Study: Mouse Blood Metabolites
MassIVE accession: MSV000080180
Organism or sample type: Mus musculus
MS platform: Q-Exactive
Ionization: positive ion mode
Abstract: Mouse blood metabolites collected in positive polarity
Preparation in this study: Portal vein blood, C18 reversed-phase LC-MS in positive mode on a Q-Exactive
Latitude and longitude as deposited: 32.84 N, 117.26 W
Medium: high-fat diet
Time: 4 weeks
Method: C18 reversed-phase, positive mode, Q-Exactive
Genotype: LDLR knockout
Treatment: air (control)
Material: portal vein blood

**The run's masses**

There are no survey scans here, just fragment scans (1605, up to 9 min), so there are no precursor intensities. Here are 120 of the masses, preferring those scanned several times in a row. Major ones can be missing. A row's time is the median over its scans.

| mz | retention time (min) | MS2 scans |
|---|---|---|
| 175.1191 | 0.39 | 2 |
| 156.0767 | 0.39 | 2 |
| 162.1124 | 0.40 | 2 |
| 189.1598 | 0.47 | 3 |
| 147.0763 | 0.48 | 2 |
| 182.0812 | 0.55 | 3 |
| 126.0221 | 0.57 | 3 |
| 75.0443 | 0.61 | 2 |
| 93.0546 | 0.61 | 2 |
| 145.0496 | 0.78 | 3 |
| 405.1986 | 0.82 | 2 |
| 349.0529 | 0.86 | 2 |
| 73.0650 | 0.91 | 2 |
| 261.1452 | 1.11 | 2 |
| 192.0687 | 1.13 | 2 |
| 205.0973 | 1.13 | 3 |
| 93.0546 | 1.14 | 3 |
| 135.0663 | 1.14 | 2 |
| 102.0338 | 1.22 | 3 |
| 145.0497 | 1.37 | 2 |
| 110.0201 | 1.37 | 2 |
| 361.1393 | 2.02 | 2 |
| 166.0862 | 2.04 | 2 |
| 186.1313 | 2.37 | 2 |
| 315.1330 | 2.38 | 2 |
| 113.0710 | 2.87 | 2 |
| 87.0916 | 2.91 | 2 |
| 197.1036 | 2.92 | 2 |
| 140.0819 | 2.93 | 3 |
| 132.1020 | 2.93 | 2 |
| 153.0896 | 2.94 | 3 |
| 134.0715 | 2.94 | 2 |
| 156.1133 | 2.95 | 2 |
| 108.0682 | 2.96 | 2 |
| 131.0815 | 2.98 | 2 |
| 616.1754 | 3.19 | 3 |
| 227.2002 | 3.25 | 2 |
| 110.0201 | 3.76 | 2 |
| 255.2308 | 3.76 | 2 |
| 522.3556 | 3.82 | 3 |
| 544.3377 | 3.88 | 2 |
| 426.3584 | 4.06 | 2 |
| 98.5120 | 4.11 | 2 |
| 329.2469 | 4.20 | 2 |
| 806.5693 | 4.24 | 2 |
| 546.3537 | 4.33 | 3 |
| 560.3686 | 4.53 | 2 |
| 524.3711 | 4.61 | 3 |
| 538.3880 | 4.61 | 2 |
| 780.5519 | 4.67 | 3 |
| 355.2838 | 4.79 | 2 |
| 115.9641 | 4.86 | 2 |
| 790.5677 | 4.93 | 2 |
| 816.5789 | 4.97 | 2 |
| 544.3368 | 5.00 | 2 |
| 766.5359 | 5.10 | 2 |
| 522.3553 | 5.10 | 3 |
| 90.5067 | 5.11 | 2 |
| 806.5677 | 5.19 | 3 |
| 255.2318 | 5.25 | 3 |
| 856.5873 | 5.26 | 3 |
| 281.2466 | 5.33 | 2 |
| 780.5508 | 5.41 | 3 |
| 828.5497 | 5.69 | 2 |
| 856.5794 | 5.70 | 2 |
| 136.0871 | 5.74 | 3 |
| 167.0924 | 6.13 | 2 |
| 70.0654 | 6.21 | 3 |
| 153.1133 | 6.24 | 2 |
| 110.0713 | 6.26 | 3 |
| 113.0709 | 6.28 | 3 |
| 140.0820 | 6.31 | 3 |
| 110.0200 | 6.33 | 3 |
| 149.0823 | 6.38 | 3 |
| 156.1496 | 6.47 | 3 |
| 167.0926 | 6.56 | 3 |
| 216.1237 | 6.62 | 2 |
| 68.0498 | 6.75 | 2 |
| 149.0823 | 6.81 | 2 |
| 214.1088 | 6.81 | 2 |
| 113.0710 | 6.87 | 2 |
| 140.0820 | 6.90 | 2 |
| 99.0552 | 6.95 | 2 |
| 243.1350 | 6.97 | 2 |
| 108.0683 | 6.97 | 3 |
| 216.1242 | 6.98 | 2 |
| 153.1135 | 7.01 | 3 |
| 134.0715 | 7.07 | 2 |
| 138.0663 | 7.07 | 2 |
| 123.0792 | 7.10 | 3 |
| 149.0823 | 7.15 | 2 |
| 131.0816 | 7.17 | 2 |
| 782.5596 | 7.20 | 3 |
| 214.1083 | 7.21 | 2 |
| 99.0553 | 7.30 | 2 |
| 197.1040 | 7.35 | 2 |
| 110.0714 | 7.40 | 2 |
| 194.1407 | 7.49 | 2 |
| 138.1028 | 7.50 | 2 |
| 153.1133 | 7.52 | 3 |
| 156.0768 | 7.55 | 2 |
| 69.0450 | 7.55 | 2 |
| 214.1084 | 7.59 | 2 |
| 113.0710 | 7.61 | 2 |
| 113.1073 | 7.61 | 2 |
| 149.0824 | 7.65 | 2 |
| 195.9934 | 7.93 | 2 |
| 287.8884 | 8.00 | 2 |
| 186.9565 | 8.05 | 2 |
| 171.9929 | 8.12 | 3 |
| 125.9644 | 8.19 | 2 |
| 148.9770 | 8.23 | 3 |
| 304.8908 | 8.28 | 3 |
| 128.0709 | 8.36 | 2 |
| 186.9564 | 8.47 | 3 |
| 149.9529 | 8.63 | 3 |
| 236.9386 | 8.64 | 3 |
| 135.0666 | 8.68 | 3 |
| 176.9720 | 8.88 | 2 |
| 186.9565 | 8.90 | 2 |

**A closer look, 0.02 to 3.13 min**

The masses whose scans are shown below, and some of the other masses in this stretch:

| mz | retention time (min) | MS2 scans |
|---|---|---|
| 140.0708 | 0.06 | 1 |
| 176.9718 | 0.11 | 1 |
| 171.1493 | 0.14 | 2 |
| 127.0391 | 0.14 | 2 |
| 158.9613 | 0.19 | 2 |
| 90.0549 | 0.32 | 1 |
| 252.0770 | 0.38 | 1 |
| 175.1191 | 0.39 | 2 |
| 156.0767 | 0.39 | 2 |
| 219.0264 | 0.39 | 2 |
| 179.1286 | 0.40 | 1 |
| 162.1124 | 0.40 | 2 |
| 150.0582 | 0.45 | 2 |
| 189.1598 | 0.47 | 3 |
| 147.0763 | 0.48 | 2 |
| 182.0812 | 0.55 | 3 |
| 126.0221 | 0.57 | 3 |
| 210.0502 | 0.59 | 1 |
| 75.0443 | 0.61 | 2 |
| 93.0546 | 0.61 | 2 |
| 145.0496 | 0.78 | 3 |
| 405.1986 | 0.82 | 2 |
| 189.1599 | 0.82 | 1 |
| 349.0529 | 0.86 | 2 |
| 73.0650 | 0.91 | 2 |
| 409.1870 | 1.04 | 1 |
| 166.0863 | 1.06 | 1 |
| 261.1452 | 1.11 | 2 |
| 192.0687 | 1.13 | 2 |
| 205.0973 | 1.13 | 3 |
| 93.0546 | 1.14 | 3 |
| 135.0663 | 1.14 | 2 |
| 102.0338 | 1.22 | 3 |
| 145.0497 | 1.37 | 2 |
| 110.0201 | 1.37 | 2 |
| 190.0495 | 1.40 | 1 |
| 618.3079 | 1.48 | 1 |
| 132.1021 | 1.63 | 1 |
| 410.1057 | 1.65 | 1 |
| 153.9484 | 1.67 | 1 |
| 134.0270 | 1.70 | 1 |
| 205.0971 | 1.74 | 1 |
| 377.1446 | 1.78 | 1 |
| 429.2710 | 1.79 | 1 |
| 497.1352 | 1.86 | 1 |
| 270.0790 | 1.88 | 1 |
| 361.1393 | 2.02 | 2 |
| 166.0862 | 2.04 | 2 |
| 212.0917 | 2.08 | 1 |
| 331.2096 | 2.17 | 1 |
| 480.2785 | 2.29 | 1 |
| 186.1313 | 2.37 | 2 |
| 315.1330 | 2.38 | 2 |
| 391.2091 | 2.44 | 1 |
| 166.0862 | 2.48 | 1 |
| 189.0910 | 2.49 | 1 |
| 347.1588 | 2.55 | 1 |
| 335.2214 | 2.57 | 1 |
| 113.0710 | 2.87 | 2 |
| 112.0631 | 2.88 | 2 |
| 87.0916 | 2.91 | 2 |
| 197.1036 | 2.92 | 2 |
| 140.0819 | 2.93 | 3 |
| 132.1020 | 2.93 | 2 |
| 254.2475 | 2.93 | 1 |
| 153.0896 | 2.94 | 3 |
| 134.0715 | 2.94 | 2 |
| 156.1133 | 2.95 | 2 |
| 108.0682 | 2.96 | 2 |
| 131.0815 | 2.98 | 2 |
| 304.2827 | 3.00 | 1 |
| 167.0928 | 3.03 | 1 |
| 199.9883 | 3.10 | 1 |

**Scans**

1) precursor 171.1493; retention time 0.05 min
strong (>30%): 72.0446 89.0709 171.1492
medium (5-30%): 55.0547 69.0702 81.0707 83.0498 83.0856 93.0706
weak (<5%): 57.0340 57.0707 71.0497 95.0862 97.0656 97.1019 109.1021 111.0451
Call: [M+H]+ of C9H18N2O; best candidate, uncertain: 3-Cyclohexyl-1,1-dimethylurea, CN(C)C(=O)NC1CCCCC1.
Candidates for C9H18N2O [M+H]+, with the chance of each:
- 3-Cyclohexyl-1,1-dimethylurea, CN(C)C(=O)NC1CCCCC1, p=54%
- other, p=46%
Peak formulas, by exact mass:
- 55.0547 C4H7+
- 57.0707 C4H9+
- 69.0702 C5H9+
- 71.0497 C4H7O+
- 72.0446 C3H6NO+ loss of C6H13N
- 81.0707 C6H9+ loss of C3H10N2O
- 83.0498 C5H7O+ loss of C4H12N2
- 83.0856 C6H11+ loss of C3H8N2O
- 89.0709 C3H9N2O+ loss of C6H10
- 93.0706 C7H9+
- 95.0862 C7H11+ loss of C2H8N2O
- 97.0656 C6H9O+ loss of C3H10N2
- 97.1019 C7H13+ loss of C2H6N2O
- 109.1021 C8H13+ loss of CH6N2O
- 171.1492 C9H19N2O+ (precursor)

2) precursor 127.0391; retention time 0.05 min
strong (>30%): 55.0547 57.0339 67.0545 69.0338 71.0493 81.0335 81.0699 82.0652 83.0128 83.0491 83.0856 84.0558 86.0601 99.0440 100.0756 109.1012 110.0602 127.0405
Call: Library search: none. No confident formula. Mass differences fit CO to 99.0440, CO2 to 83.0491, CH2O2 to 81.0335. Low-mass fragments fit 83.0128 C4H3O2+, 67.0545 C5H7+, 57.0339 C3H5O+, 55.0547 C4H7+.

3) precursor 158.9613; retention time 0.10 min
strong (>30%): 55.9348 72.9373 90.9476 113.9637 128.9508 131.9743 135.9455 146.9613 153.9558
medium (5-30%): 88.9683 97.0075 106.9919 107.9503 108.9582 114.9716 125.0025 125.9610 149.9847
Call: Reads as inorganic or metal-containing ion.

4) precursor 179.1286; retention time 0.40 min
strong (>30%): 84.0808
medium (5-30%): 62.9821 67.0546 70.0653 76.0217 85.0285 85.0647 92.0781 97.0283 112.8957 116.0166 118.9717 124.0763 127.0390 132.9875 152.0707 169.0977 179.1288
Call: Ion formula probably C9H15N4+. This spectrum alone may not be enough to confirm it.

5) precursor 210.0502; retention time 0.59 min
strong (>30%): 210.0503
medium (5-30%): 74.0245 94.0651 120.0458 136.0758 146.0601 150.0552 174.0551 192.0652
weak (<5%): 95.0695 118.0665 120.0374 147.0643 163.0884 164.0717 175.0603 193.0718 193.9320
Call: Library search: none. No confident formula. Low-mass fragments fit 74.0245 C2H4NO2+.

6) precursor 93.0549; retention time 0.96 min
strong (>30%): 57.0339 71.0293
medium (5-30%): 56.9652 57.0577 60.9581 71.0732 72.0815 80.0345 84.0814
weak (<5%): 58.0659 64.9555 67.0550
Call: Ion formula C3H9O3+; adduct and structure open. Some main peaks are unassigned, so the spectrum may be mixed.

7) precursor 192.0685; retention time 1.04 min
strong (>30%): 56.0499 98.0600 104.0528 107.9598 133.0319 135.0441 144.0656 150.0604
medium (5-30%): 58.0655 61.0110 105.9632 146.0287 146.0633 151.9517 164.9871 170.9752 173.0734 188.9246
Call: [M+H]+ of C7H13NO3S, probably N-acetyl-dl-methionine, CSCCC(NC(C)=O)C(=O)O. Likely class: Carboxylic acids and derivatives.
Candidates for C7H13NO3S [M+H]+, with the chance of each:
- N-acetyl-dl-methionine, CSCCC(NC(C)=O)C(=O)O, p=75%
- other, p=25%
Peak formulas, by exact mass:
- 56.0499 C3H6N+
- 58.0655 C3H8N+
- 61.0110 C2H5S+
- 98.0600 C5H8NO+ loss of C2H6O2S
- 104.0528 C4H10NS+ loss of C3H4O3
- 133.0319 C5H9O2S+ loss of C2H5NO
- 144.0656 C6H10NO3+ loss of CH4S
- 146.0633 C6H12NOS+ loss of CH2O2

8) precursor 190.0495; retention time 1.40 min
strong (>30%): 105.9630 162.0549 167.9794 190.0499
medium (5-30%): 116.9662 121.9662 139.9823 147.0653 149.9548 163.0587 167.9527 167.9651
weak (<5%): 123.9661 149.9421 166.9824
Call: Ion formula probably C10H8NO3+. This spectrum alone may not be enough to confirm it. Some main peaks are unassigned, so the spectrum may be mixed.

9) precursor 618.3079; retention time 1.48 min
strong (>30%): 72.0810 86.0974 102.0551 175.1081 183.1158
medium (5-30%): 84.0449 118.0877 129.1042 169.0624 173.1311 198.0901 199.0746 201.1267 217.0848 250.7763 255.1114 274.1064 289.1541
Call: Ion formula probably C25H44N7O11+.
Peak formulas, by exact mass:
- 72.0810 C4H10N+
- 84.0449 C4H6NO+
- 86.0974 C5H12N+
- 102.0551 C4H8NO2+
- 173.1311 C13H17+
- 175.1081 C7H15N2O3+
- 183.1158 C14H15+
- 199.0746 C13H11O2+
- 201.1267 C14H17O+
- 289.1541 C16H21N2O3+

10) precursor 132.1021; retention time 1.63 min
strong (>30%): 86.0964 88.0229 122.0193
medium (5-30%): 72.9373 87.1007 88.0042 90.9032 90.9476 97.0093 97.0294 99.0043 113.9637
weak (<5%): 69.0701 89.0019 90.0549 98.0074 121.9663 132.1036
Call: [M+H]+ of C6H13NO2; a weak lead is Leucine, CC(C)CC(N)C(=O)O or something close to it. Some main peaks are unassigned, so the spectrum may be mixed.

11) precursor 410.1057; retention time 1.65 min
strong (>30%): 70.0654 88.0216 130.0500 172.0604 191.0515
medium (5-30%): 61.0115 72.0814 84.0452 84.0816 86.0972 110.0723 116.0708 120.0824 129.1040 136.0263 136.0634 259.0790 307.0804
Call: Likely formula C14H23N3O7S2 ([M+H]+, ion C14H24N3O7S2+).
Candidates for C14H23N3O7S2 [M+H]+, with the chance of each:
- CSCSCC(NC(=O)CCC(NC(C)=O)C(=O)O)C(=O)NCC(=O)O (in silico), p=13%
- CSCSCC(NC(=O)C(CCC(=O)O)NC(C)=O)C(=O)NCC(=O)O, p=8%
- CSSCCC(NC(=O)CCC(NC(C)=O)C(=O)O)C(=O)NCC(=O)O (in silico), p=3%
- other, p=76%
Peak formulas, by exact mass:
- 61.0115 C2H5S+
- 70.0654 C4H8N+
- 72.0814 C4H10N+
- 84.0452 C4H6NO+
- 84.0816 C5H10N+
- 86.0972 C5H12N+
- 88.0216 C3H6NS+
- 110.0723 C5H8N3+
- 116.0708 C5H10NO2+
- 130.0500 C5H8NO3+
- 172.0604 C7H10NO4+
- 191.0515 C11H11OS+
- 307.0804 C11H19N2O4S2+

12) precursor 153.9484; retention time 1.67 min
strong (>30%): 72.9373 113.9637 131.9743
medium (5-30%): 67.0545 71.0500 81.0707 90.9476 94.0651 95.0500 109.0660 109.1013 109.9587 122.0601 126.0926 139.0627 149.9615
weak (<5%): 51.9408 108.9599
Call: Reads as inorganic or metal-containing ion.

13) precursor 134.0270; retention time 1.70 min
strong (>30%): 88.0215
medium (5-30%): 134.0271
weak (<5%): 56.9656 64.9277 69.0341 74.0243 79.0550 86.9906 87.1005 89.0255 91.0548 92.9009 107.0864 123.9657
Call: Ion formula probably C4H8NO2S+. May be an in-source fragment.
Peak formulas, by exact mass:
- 88.0215 C3H6NS+ loss of CH2O2
- 134.0271 C4H8NO2S+ (precursor)

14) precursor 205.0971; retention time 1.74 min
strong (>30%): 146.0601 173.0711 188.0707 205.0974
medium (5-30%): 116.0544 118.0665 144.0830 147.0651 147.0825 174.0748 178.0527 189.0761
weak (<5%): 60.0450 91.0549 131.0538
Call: Likely formula C11H12N2O2 ([M+H]+, ion C11H13N2O2+).
Peak formulas, by exact mass:
- 60.0450 C2H6NO+
- 118.0665 C8H8N+ loss of C3H5NO2
- 146.0601 C9H8NO+ loss of C2H5NO
- 173.0711 C10H9N2O+ loss of CH4O
- 188.0707 C11H10NO2+ loss of NH3
- 205.0974 C11H13N2O2+ (precursor)

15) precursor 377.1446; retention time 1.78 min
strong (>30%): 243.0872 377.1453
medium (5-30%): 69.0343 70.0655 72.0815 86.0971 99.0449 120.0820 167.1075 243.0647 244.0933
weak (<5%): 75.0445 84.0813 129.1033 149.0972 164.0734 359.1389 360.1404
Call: [M+H]+ of C17H20N4O6; best candidate, uncertain: Riboflavin, Cc1cc2nc3c(=O)[nH]c(=O)nc-3n(CC(O)C(O)C(O)CO)c2cc1C.
Candidates for C17H20N4O6 [M+H]+, with the chance of each:
- Riboflavin, Cc1cc2nc3c(=O)[nH]c(=O)nc-3n(CC(O)C(O)C(O)CO)c2cc1C, p=68%
- Cc1cc2nc(-c3nnco3)c(=O)n(CC(O)C(O)C(O)CO)c2cc1C, p=8%
- Cc1cccc2c1nc1c(=O)n(C)c(=O)nc-1n2CC(O)C(O)C(O)CO, p=7%
- Cc1cc2nc3[nH]c(=O)n(CC(O)C(O)C(O)CO)c(=O)c3nc2cc1C, p=6%
- other, p=11%
Peak formulas, by exact mass:
- 69.0343 C4H5O+
- 70.0655 C4H8N+
- 72.0815 C4H10N+
- 86.0971 C5H12N+
- 99.0449 C5H7O2+
- 120.0820 C8H10N+
- 129.1033 C6H13N2O+
- 167.1075 C10H15O2+
- 377.1453 C17H21N4O6+ (precursor)

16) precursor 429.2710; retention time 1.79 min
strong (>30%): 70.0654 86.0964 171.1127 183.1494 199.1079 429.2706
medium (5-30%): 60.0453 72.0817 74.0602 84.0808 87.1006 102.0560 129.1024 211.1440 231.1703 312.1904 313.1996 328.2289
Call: Likely formula C20H36N4O6 ([M+H]+, ion C20H37N4O6+).
Candidates for C20H36N4O6 [M+H]+, with the chance of each:
- CC(C)CC(NC(=O)C1CCCN1C(=O)C(N)C(C)O)C(=O)NC(C(=O)O)C(C)C (in silico), p=8%
- CCC(C)C(NC(=O)C1CCCN1C(=O)C(N)C(C)O)C(=O)NC(C(=O)O)C(C)C (in silico), p=3%
- other, p=89%
Peak formulas, by exact mass:
- 60.0453 C2H6NO+
- 70.0654 C4H8N+
- 72.0817 C4H10N+
- 74.0602 C3H8NO+
- 84.0808 C5H10N+
- 86.0964 C5H12N+
- 102.0560 C4H8NO2+
- 129.1024 C6H13N2O+
- 171.1127 C8H15N2O2+
- 183.1494 C10H19N2O+
- 199.1079 C9H15N2O3+
- 211.1440 C11H19N2O2+
- 231.1703 C11H23N2O3+
- 312.1904 C15H26N3O4+
- 429.2706 C20H37N4O6+ (precursor)

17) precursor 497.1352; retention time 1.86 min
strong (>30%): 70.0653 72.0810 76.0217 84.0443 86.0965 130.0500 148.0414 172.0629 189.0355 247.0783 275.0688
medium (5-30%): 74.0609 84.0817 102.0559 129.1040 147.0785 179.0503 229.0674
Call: Likely formula C20H24N4O9S ([M+H]+, ion C20H25N4O9S+).
Candidates for C20H24N4O9S [M+H]+, with the chance of each:
- CC(=O)NC(CCC(=O)NC(CSC(=O)c1ccccc1NC=O)C(=O)NCC(=O)O)C(=O)O (in silico), p=17%
- other, p=83%
Peak formulas, by exact mass:
- 70.0653 C4H8N+
- 72.0810 C4H10N+
- 74.0609 C3H8NO+
- 76.0217 C2H6NS+
- 84.0443 C4H6NO+
- 84.0817 C5H10N+
- 86.0965 C5H12N+
- 102.0559 C4H8NO2+
- 130.0500 C5H8NO3+
- 179.0503 C13H7O+

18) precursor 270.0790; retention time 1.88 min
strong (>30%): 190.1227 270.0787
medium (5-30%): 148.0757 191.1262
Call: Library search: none. Formula candidates: C12H16NO4S+, score 0.52. If right, neutral C12H15NO4S, [M+H]+. Assuming C12H16NO4S+: assigned product ions: 190.1227 C12H16NO+, 148.0757 C9H10NO+. Mass differences fit SO3 to 190.1227.

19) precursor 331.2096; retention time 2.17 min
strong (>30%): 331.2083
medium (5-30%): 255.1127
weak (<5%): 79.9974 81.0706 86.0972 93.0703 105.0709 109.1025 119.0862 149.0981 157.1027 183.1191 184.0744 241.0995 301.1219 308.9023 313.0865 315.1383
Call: Ion formula C15H32NaO6+; adduct and structure open. This ion alone may not settle the call.

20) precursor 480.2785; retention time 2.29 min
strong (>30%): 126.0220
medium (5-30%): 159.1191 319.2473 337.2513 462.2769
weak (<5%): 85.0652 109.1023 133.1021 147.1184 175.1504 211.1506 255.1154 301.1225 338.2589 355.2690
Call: [M+H-2H2O]+ of C26H45NO7S; a weak lead is taurohyocholic acid, CC(CCC(=O)NCCS(=O)(=O)O)C1CCC2C3C(O)C(O)C4CC(O)CCC4(C)C3CCC12C or something close to it.
Candidates for C26H45NO7S [M+H-2H2O]+, with the chance of each:
- taurohyocholic acid, CC(CCC(=O)NCCS(=O)(=O)O)C1CCC2C3C(O)C(O)C4CC(O)CCC4(C)C3CCC12C, p=22%
- Taurocholic acid, CC(CCC(=O)NCCS(=O)(=O)O)C1CCC2C3C(O)CC4CC(O)CCC4(C)C3CC(O)C12C, p=3%
- other, p=75%
Peak formulas, by exact mass:
- 85.0652 C5H9O+
- 126.0220 C2H8NO3S+
- 159.1191 C9H19S+
- 255.1154 C20H15+
- 337.2513 C24H33O+

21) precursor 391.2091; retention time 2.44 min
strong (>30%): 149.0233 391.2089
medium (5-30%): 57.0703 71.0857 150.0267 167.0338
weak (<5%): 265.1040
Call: Likely formula C20H32O6 ([M+Na]+, ion C20H32NaO6+). This ion alone may not settle the call.
Peak formulas, by exact mass:
- 57.0703 C4H9+
- 71.0857 C5H11+
- 149.0233 C8H5O3+
- 167.0338 C8H7O4+
- 391.2089 C20H32NaO6+ (precursor)

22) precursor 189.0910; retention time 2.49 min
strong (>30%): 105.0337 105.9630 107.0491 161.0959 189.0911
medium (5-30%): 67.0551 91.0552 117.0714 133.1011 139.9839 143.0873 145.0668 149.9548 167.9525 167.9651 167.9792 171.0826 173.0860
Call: Ion formula C12H13O2+; adduct and structure open. Some main peaks are unassigned, so the spectrum may be mixed.

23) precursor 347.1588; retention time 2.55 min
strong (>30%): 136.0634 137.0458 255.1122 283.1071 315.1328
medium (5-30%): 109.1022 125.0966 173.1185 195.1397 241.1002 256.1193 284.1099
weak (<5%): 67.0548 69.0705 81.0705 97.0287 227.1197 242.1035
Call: Ion formula probably C18H23N2O5+.
Peak formulas, by exact mass:
- 67.0548 C5H7+
- 97.0287 C5H5O2+
- 109.1022 C8H13+
- 125.0966 C8H13O+
- 137.0458 C4H9O5+
- 173.1185 C9H17O3+
- 227.1197 C14H15N2O+
- 255.1122 C15H15N2O2+ loss of C3H8O3
- 256.1193 C12H18NO5+ loss of C6H5N
- 283.1071 C16H15N2O3+
- 315.1328 C17H19N2O4+ loss of CH4O

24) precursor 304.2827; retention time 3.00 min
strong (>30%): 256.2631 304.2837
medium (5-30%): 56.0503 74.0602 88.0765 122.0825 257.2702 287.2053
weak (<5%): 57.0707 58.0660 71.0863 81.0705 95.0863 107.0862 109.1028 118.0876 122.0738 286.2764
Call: [M+H]+ of C17H37NO3; a weak lead is N,N-bis(2-hydroxyethyl)tridecan-1-amine oxide, CCCCCCCCCCCCC[N+]([O-])(CCO)CCO or something close to it. Likely class: Organonitrogen compounds.
Peak formulas, by exact mass:
- 56.0503 C3H6N+
- 57.0707 C4H9+
- 58.0660 C3H8N+
- 71.0863 C5H11+
- 74.0602 C3H8NO+
- 81.0705 C6H9+
- 88.0765 C4H10NO+
- 95.0863 C7H11+
- 118.0876 C5H12NO2+
- 122.0825 C4H12NO3+
- 256.2631 C16H34NO+ loss of CH4O2
- 304.2837 C17H38NO3+ (precursor)

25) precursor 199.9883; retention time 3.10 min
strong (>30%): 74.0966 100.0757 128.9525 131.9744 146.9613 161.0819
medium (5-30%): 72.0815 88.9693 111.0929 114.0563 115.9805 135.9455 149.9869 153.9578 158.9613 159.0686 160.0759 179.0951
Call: Reads as inorganic or metal-containing ion. This scan alone may not settle the call.

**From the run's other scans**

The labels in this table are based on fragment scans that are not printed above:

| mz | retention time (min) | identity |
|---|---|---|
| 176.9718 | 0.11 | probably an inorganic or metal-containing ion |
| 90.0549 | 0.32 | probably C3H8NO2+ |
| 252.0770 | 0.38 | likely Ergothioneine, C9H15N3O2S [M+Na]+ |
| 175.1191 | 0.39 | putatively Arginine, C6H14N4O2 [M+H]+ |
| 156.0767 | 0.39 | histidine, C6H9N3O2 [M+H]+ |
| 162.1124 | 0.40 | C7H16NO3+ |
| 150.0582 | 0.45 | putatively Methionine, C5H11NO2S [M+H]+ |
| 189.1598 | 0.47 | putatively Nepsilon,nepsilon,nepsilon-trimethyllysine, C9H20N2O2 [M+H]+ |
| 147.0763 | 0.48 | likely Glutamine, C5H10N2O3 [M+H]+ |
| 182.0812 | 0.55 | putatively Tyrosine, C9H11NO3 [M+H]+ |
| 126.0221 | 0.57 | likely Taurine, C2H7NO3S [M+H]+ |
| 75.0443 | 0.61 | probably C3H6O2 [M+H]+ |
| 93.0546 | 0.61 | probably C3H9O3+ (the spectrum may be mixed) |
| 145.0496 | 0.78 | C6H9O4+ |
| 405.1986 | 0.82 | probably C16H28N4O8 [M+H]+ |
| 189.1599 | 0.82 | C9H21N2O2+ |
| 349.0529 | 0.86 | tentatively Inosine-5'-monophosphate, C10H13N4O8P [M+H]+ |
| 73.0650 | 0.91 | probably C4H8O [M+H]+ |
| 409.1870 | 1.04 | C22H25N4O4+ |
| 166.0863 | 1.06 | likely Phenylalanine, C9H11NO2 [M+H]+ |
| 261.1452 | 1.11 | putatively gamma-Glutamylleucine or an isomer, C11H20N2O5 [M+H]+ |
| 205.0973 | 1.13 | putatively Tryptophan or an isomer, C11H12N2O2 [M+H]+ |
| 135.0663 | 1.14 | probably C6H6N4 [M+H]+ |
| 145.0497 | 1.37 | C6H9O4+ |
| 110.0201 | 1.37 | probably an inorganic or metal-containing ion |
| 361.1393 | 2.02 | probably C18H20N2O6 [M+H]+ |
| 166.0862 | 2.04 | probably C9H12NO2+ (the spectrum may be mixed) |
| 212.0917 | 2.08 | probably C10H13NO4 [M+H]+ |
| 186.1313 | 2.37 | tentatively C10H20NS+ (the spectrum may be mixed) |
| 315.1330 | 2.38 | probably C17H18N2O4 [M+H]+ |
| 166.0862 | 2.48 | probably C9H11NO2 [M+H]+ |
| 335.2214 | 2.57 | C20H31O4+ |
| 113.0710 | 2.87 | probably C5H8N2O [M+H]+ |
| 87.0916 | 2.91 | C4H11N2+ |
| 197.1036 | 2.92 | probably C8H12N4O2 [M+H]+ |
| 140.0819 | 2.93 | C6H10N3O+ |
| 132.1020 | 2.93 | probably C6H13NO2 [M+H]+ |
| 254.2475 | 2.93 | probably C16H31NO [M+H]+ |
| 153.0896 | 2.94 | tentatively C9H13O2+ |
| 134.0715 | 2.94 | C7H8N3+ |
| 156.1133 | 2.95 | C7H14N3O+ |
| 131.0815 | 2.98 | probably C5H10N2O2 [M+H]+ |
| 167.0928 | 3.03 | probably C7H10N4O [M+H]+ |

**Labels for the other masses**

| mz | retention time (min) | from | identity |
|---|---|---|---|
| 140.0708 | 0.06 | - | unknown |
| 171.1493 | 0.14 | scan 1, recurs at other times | tentatively 3-Cyclohexyl-1,1-dimethylurea, C9H18N2O [M+H]+ (perhaps background, or a peak's tail) |
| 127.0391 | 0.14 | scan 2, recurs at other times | unknown (perhaps background, or a peak's tail) |
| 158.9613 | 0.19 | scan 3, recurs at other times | probably an inorganic or metal-containing ion (perhaps background, or a peak's tail) |
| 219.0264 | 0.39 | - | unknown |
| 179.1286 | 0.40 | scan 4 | tentatively C9H15N4+ |
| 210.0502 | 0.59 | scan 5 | unknown |
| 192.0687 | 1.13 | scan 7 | likely N-acetyl-dl-methionine, C7H13NO3S [M+H]+ |
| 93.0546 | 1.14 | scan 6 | probably C3H9O3+ (the spectrum may be mixed) |
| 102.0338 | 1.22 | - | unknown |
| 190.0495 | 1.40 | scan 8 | tentatively C10H8NO3+ (the spectrum may be mixed) |
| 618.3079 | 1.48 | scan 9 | tentatively C25H44N7O11+ |
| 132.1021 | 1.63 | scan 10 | tentatively Leucine or an isomer, C6H13NO2 [M+H]+ (the spectrum may be mixed) |
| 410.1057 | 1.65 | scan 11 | probably C14H23N3O7S2 [M+H]+ |
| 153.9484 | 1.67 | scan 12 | probably an inorganic or metal-containing ion |
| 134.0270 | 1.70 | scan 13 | tentatively C4H8NO2S+ |
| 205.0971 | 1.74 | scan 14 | probably C11H12N2O2 [M+H]+ |
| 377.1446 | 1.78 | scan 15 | tentatively Riboflavin, C17H20N4O6 [M+H]+ |
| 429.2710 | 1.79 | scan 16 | probably C20H36N4O6 [M+H]+ |
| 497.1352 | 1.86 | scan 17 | probably C20H24N4O9S [M+H]+ |
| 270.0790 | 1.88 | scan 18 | unknown |
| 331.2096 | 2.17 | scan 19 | probably C15H32NaO6+ |
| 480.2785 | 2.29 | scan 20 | tentatively taurohyocholic acid or an isomer, C26H45NO7S [M+H-2H2O]+ |
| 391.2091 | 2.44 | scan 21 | probably C20H32O6 [M+Na]+ |
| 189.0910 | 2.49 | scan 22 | probably C12H13O2+ (the spectrum may be mixed) |
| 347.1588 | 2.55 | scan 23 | tentatively C18H23N2O5+ |
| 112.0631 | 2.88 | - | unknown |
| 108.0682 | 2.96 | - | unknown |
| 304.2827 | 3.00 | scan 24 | tentatively N,N-bis(2-hydroxyethyl)tridecan-1-amine oxide or an isomer, C17H37NO3 [M+H]+, usually a lab contaminant |
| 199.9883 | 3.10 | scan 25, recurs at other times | probably an inorganic or metal-containing ion (perhaps background, or a peak's tail) |